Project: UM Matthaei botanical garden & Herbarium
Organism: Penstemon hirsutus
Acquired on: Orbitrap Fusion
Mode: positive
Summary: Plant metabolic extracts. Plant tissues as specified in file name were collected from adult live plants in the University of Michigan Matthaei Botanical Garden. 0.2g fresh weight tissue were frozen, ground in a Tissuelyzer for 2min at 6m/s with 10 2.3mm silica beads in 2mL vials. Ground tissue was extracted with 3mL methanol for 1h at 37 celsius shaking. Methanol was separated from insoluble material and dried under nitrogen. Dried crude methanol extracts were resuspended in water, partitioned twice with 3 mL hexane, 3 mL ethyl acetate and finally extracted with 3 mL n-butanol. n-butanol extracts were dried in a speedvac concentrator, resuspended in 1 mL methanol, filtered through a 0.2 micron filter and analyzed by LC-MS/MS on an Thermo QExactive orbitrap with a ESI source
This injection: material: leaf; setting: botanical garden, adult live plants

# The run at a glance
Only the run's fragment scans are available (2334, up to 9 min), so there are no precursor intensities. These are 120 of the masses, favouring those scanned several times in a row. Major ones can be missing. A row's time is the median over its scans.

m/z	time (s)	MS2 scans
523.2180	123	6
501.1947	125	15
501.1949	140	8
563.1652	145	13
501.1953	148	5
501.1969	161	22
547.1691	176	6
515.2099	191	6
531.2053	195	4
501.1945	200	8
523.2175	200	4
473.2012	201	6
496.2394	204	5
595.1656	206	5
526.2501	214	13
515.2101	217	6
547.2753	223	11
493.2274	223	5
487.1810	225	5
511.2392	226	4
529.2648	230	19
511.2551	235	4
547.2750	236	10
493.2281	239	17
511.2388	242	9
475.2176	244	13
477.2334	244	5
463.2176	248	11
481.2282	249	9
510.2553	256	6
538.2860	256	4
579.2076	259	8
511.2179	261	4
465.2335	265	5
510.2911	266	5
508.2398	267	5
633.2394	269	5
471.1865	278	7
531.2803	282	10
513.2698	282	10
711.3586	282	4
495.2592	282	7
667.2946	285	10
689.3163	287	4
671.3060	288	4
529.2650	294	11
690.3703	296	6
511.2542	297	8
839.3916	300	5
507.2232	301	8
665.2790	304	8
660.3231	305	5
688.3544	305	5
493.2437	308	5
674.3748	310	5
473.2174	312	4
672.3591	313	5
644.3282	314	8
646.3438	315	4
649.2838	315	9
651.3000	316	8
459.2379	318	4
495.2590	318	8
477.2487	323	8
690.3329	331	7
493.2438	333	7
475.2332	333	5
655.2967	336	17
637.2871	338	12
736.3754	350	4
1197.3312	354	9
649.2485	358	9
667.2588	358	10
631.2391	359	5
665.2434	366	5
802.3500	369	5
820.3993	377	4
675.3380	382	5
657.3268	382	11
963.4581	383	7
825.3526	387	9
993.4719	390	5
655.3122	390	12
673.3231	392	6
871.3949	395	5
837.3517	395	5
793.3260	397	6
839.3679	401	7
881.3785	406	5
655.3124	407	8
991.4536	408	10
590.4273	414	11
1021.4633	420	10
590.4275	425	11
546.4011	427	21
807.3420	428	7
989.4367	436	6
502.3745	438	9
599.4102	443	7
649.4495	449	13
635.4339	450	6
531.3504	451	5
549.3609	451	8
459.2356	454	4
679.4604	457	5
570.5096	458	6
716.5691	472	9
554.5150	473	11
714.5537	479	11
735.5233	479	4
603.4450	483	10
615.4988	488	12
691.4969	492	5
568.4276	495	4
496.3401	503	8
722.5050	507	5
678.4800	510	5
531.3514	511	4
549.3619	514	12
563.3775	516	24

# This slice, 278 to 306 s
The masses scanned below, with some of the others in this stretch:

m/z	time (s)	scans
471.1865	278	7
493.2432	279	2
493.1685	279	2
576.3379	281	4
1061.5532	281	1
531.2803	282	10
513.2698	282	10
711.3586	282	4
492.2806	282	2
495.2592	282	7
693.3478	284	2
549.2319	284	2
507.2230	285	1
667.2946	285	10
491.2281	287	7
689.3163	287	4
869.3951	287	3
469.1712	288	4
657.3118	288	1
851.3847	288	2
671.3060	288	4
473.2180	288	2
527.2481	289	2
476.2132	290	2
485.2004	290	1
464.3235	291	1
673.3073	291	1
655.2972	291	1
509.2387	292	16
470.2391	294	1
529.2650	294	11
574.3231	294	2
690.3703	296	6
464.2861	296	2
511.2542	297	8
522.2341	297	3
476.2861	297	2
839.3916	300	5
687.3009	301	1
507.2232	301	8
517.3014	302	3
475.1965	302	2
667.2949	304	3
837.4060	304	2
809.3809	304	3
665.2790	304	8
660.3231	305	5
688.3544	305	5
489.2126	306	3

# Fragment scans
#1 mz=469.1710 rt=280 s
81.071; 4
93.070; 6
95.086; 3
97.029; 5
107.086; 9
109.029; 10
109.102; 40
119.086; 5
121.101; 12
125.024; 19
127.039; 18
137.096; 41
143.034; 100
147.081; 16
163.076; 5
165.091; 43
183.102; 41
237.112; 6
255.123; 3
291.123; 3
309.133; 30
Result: Likely formula C22H28O11 ([M+H]+, ion C22H29O11+).
Peak assignments: 81.071 C6H9+; 93.070 C7H9+; 97.029 C5H5O2+; 107.086 C8H11+; 109.029 C6H5O2+; 109.102 C8H13+; 119.086 C9H11+; 125.024 C6H5O3+; 127.039 C6H7O3+; 137.096 C9H13O+; 143.034 C6H7O4+; 183.102 C10H15O3+; 237.112 C13H17O4+; 309.133 C16H21O6+

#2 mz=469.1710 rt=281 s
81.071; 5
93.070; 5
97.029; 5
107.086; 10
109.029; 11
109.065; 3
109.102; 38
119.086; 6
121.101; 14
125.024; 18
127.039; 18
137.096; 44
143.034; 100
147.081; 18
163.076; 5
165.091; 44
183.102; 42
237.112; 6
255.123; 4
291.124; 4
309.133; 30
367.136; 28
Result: Likely formula C22H28O11 ([M+H]+, ion C22H29O11+).
Peak assignments: 81.071 C6H9+; 93.070 C7H9+; 97.029 C5H5O2+; 107.086 C8H11+; 109.029 C6H5O2+; 109.102 C8H13+; 119.086 C9H11+; 125.024 C6H5O3+; 127.039 C6H7O3+; 137.096 C9H13O+; 143.034 C6H7O4+; 183.102 C10H15O3+; 237.112 C13H17O4+; 309.133 C16H21O6+

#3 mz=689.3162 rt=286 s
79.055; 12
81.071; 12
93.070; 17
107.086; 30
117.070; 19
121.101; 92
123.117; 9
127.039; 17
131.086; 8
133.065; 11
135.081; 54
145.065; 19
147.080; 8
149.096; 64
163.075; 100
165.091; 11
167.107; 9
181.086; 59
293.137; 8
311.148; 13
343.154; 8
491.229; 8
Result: The ion is C36H49O13+.
Peak assignments: 79.055 C6H7+; 81.071 C6H9+; 93.070 C7H9+; 107.086 C8H11+; 117.070 C9H9+; 123.117 C9H15+; 127.039 C6H7O3+; 131.086 C10H11+; 133.065 C9H9O+; 145.065 C10H9O+; 181.086 C10H13O3+; 293.137 C16H21O5+; 311.148 C16H23O6+; 343.154 C20H23O5+; 491.229 C26H35O9+

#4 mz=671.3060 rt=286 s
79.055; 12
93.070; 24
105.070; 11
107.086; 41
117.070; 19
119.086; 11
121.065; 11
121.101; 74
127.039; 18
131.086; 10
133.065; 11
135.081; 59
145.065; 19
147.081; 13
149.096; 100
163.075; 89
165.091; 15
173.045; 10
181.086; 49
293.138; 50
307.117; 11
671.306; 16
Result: Tentative composition C36H47O12+.
Peak assignments: 79.055 C6H7+; 93.070 C7H9+; 105.070 C8H9+; 107.086 C8H11+; 117.070 C9H9+; 119.086 C9H11+; 121.065 C8H9O+; 127.039 C6H7O3+; 131.086 C10H11+; 133.065 C9H9O+; 145.065 C10H9O+; 173.045 C7H9O5+; 181.086 C10H13O3+; 293.138 C16H21O5+; 307.117 C16H19O6+; 671.306 C36H47O12+ precursor

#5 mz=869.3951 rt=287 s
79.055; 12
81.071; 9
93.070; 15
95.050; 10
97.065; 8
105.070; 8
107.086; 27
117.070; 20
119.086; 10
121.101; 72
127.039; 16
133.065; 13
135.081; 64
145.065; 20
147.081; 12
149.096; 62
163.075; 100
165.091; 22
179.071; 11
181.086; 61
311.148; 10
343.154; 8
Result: Tentative composition C46H61O16+.
Peak assignments: 79.055 C6H7+; 81.071 C6H9+; 93.070 C7H9+; 95.050 C6H7O+; 97.065 C6H9O+; 105.070 C8H9+; 107.086 C8H11+; 117.070 C9H9+; 119.086 C9H11+; 127.039 C6H7O3+; 133.065 C9H9O+; 145.065 C10H9O+; 179.071 C10H11O3+; 181.086 C10H13O3+; 311.148 C16H23O6+; 343.154 C20H23O5+

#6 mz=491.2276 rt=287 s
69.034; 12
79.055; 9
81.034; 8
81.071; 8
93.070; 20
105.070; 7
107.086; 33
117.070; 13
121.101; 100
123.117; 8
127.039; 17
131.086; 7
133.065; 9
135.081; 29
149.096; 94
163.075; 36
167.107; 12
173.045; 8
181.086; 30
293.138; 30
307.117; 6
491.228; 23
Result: The ion is C26H35O9+.
Peak assignments: 69.034 C4H5O+; 79.055 C6H7+; 81.034 C5H5O+; 81.071 C6H9+; 93.070 C7H9+; 105.070 C8H9+; 107.086 C8H11+; 117.070 C9H9+; 123.117 C9H15+; 127.039 C6H7O3+; 131.086 C10H11+; 133.065 C9H9O+; 173.045 C7H9O5+; 181.086 C10H13O3+; 293.138 C16H21O5+; 307.117 C16H19O6+; 491.228 C26H35O9+ precursor

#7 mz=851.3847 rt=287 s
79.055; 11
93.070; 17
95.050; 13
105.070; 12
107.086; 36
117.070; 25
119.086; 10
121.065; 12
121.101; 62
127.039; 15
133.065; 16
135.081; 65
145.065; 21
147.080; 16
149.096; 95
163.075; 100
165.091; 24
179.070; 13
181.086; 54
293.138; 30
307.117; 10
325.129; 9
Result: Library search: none. Formula: undetermined. Low-mass fragments fit 127.039 C6H7O3+, 121.065 C8H9O+, 119.086 C9H11+, 117.070 C9H9+, 107.086 C8H11+, 105.070 C8H9+, 95.050 C6H7O+, 93.070 C7H9+, 79.055 C6H7+.

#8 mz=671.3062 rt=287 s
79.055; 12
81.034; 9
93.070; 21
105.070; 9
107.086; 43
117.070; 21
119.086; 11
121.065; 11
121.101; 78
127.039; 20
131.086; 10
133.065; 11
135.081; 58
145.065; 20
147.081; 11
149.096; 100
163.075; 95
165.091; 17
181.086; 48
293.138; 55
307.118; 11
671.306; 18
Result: Tentative composition C36H47O12+.
Peak assignments: 79.055 C6H7+; 81.034 C5H5O+; 93.070 C7H9+; 105.070 C8H9+; 107.086 C8H11+; 117.070 C9H9+; 119.086 C9H11+; 121.065 C8H9O+; 127.039 C6H7O3+; 131.086 C10H11+; 133.065 C9H9O+; 145.065 C10H9O+; 181.086 C10H13O3+; 293.138 C16H21O5+; 307.118 C16H19O6+; 671.306 C36H47O12+ precursor

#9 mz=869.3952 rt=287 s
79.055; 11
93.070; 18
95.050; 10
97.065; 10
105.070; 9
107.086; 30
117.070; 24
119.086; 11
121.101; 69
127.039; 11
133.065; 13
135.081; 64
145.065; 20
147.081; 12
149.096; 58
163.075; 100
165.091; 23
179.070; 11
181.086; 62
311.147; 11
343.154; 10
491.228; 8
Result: Tentative composition C46H61O16+.
Peak assignments: 79.055 C6H7+; 93.070 C7H9+; 95.050 C6H7O+; 97.065 C6H9O+; 105.070 C8H9+; 107.086 C8H11+; 117.070 C9H9+; 119.086 C9H11+; 127.039 C6H7O3+; 133.065 C9H9O+; 145.065 C10H9O+; 179.070 C10H11O3+; 181.086 C10H13O3+; 343.154 C20H23O5+; 491.228 C26H35O9+

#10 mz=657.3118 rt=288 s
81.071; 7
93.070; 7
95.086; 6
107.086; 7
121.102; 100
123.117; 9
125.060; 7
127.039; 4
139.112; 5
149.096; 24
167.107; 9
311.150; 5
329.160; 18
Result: The ion is C32H49O14+.
Peak assignments: 81.071 C6H9+; 93.070 C7H9+; 95.086 C7H11+; 107.086 C8H11+; 123.117 C9H15+; 125.060 C7H9O2+; 139.112 C9H15O+; 311.150 C16H23O6+; 329.160 C16H25O7+

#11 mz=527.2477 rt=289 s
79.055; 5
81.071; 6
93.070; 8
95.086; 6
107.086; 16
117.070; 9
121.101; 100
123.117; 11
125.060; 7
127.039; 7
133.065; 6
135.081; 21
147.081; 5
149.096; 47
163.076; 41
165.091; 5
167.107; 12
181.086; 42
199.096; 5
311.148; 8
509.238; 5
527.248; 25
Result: Likely formula C26H38O11 ([M+H]+, ion C26H39O11+). Class: Prenol lipids.
Peak assignments: 79.055 C6H7+; 81.071 C6H9+; 93.070 C7H9+; 95.086 C7H11+; 107.086 C8H11+; 117.070 C9H9+; 123.117 C9H15+; 125.060 C7H9O2+; 127.039 C6H7O3+; 133.065 C9H9O+; 181.086 C10H13O3+; 199.096 C10H15O4+; 311.148 C16H23O6+; 509.238 C26H37O10+; 527.248 C26H39O11+ precursor

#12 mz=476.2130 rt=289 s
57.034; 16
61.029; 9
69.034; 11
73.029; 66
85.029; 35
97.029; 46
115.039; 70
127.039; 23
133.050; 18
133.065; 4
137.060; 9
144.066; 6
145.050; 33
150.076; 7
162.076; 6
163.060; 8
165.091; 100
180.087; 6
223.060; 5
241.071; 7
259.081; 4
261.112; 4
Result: Likely formula C21H30O11 ([M+NH4]+, ion C21H34NO11+). Class: Organooxygen compounds.
Possible structures for C21H30O11 [M+NH4]+ (probability): Gein, C=CCc1ccc(OC2OC(COC3OCC(O)C(O)C3O)C(O)C(O)C2O)c(OC)c1: 44%; not listed: 56%
Peak assignments: 57.034 C3H5O+; 61.029 C2H5O2+; 69.034 C4H5O+; 73.029 C3H5O2+; 85.029 C4H5O2+; 97.029 C5H5O2+; 115.039 C5H7O3+; 127.039 C6H7O3+; 133.050 C5H9O4+; 133.065 C9H9O+; 137.060 C8H9O2+; 145.050 C6H9O4+; 150.076 C5H12NO4+; 162.076 C6H12NO4+; 163.060 C6H11O5+; 180.087 C6H14NO5+; 223.060 C11H11O5+; 241.071 C11H13O6+

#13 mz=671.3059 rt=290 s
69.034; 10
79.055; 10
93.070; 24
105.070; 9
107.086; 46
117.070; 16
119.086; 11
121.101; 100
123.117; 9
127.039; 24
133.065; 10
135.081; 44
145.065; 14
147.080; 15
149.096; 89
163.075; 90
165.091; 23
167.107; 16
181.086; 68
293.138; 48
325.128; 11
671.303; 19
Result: Tentative composition C36H47O12+.
Peak assignments: 69.034 C4H5O+; 79.055 C6H7+; 93.070 C7H9+; 105.070 C8H9+; 107.086 C8H11+; 117.070 C9H9+; 119.086 C9H11+; 123.117 C9H15+; 127.039 C6H7O3+; 133.065 C9H9O+; 145.065 C10H9O+; 181.086 C10H13O3+; 293.138 C16H21O5+; 325.128 C16H21O7+; 671.303 C36H47O12+ precursor

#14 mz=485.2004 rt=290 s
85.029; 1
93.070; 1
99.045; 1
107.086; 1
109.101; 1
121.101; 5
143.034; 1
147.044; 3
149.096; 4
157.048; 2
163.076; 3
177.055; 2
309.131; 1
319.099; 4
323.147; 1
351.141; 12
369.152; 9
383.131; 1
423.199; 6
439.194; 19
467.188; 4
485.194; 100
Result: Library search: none. Tentative formulas, best first: C21H34NaO11+, score 0.64; C27H33O6S+, score 0.08. Top candidate: [M+Na]+ of C21H34O11. Under C21H34NaO11+: fragment formulas: 467.188 C21H32NaO10+, 439.194 C20H32NaO9+, 423.199 C20H32NaO8+, 383.131 C16H24NaO9+, 369.152 C16H26NaO8+, 351.141 C16H24NaO7+, 323.147 C15H24NaO6+, 319.099 C11H20NaO9+, 309.131 C14H22NaO6+, 177.055 C10H9O3+, 157.048 C5H10NaO4+, 147.044 C9H7O2+, 143.034 C6H7O4+, 109.101 C8H13+, 107.086 C8H11+, 99.045 C5H7O2+, 93.070 C7H9+, 85.029 C4H5O2+. Mass differences fit CH2O2 to 439.194.

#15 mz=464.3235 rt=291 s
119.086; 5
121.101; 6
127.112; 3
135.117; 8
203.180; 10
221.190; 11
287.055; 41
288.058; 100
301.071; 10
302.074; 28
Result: Tentative composition C23H46NO8+. This scan alone may not settle the call. Some main peaks are unassigned, so the spectrum may be mixed.

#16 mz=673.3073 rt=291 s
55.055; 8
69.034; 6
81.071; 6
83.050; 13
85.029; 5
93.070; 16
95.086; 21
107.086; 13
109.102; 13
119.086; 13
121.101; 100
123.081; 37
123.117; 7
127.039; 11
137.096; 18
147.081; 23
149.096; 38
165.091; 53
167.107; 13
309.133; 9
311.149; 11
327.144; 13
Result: The ion is C32H49O15+.
Peak assignments: 55.055 C4H7+; 69.034 C4H5O+; 81.071 C6H9+; 83.050 C5H7O+; 85.029 C4H5O2+; 93.070 C7H9+; 95.086 C7H11+; 107.086 C8H11+; 109.102 C8H13+; 119.086 C9H11+; 123.081 C8H11O+; 123.117 C9H15+; 127.039 C6H7O3+; 137.096 C9H13O+; 309.133 C16H21O6+; 311.149 C16H23O6+; 327.144 C16H23O7+

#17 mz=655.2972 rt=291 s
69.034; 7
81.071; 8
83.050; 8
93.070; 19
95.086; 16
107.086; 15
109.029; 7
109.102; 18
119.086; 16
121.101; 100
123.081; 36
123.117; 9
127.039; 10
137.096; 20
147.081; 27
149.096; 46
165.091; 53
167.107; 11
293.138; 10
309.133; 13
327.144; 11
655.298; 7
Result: The ion is C32H47O14+.
Peak assignments: 69.034 C4H5O+; 81.071 C6H9+; 83.050 C5H7O+; 93.070 C7H9+; 95.086 C7H11+; 107.086 C8H11+; 109.029 C6H5O2+; 109.102 C8H13+; 119.086 C9H11+; 123.081 C8H11O+; 123.117 C9H15+; 127.039 C6H7O3+; 137.096 C9H13O+; 293.138 C16H21O5+; 309.133 C16H21O6+; 327.144 C16H23O7+; 655.298 C32H47O14+ precursor

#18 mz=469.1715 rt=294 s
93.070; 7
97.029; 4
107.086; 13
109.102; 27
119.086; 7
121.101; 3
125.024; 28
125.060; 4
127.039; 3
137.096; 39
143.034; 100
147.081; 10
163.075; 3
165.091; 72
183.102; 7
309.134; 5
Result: Likely formula C22H28O11 ([M+H]+, ion C22H29O11+).
Peak assignments: 93.070 C7H9+; 97.029 C5H5O2+; 107.086 C8H11+; 109.102 C8H13+; 119.086 C9H11+; 125.024 C6H5O3+; 125.060 C7H9O2+; 137.096 C9H13O+; 143.034 C6H7O4+; 183.102 C10H15O3+; 309.134 C16H21O6+

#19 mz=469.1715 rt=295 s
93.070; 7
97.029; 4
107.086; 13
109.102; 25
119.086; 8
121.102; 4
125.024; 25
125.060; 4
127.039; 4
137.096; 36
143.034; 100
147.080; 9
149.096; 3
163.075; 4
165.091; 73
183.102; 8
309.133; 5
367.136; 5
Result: Likely formula C22H28O11 ([M+H]+, ion C22H29O11+).
Peak assignments: 93.070 C7H9+; 107.086 C8H11+; 109.102 C8H13+; 119.086 C9H11+; 125.024 C6H5O3+; 125.060 C7H9O2+; 137.096 C9H13O+; 143.034 C6H7O4+; 183.102 C10H15O3+; 309.133 C16H21O6+

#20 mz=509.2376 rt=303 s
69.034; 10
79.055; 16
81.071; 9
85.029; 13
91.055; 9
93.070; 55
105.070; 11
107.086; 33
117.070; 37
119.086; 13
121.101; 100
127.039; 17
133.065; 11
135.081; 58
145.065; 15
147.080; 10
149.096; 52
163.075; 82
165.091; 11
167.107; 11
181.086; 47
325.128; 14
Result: The ion is C26H37O10+.
Peak assignments: 69.034 C4H5O+; 79.055 C6H7+; 81.071 C6H9+; 85.029 C4H5O2+; 91.055 C7H7+; 93.070 C7H9+; 105.070 C8H9+; 107.086 C8H11+; 117.070 C9H9+; 119.086 C9H11+; 127.039 C6H7O3+; 133.065 C9H9O+; 145.065 C10H9O+; 181.086 C10H13O3+; 325.128 C16H21O7+

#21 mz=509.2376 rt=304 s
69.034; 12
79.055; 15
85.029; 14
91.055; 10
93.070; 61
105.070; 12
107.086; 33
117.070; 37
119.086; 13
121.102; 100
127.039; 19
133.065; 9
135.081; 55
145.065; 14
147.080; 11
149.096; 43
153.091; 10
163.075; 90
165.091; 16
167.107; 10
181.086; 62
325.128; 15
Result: The ion is C26H37O10+.
Peak assignments: 69.034 C4H5O+; 79.055 C6H7+; 85.029 C4H5O2+; 91.055 C7H7+; 93.070 C7H9+; 105.070 C8H9+; 107.086 C8H11+; 117.070 C9H9+; 119.086 C9H11+; 127.039 C6H7O3+; 133.065 C9H9O+; 145.065 C10H9O+; 153.091 C9H13O2+; 181.086 C10H13O3+; 325.128 C16H21O7+

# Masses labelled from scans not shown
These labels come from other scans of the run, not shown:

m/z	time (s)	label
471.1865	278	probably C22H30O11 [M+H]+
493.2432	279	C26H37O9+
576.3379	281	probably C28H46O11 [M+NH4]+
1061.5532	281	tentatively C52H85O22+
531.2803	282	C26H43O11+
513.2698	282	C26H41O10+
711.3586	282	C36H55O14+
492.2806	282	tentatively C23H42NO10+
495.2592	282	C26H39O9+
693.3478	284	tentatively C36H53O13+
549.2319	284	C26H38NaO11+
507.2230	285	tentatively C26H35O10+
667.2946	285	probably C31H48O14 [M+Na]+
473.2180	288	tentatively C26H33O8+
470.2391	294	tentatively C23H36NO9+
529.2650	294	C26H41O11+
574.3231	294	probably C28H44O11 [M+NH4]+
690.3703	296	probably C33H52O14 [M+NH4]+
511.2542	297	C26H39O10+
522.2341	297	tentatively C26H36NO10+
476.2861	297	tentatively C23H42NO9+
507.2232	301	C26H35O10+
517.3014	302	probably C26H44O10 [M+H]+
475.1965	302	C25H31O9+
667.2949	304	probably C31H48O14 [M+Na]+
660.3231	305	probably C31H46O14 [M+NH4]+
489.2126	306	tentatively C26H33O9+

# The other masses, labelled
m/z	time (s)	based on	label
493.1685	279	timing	probably [M+Na]+ of the molecule that gives 471.1865 (C22H30O11)
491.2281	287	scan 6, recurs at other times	C26H35O9+ (perhaps background, or a peak's tail)
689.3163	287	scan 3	C36H49O13+
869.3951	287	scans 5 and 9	tentatively C46H61O16+
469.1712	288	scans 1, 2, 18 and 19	probably C22H28O11 [M+H]+
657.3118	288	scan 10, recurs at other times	C32H49O14+ (perhaps background, or a peak's tail)
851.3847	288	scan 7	not assigned
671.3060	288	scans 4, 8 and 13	tentatively C36H47O12+
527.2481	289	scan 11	probably C26H38O11 [M+H]+
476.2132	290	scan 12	probably C21H30O11 [M+NH4]+
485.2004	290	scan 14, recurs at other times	not assigned (perhaps background, or a peak's tail)
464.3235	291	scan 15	tentatively C23H46NO8+ (the spectrum may be mixed)
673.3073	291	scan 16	C32H49O15+
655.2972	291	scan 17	C32H47O14+
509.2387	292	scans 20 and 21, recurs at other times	C26H37O10+ (perhaps background, or a peak's tail)
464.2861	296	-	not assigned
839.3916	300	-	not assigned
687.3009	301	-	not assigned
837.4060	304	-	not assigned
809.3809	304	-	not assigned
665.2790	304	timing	probably [M+Na]+ of the molecule that gives 660.3231 (C31H46O14)
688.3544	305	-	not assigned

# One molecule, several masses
- At 278 s, 2 masses probably come from one molecule, C22H30O11: 471.1865 [M+H]+ and 493.1685 [M+Na]+.
- At 305 s, 2 masses probably come from one molecule, C31H46O14: 660.3231 [M+NH4]+ and 665.2790 [M+Na]+.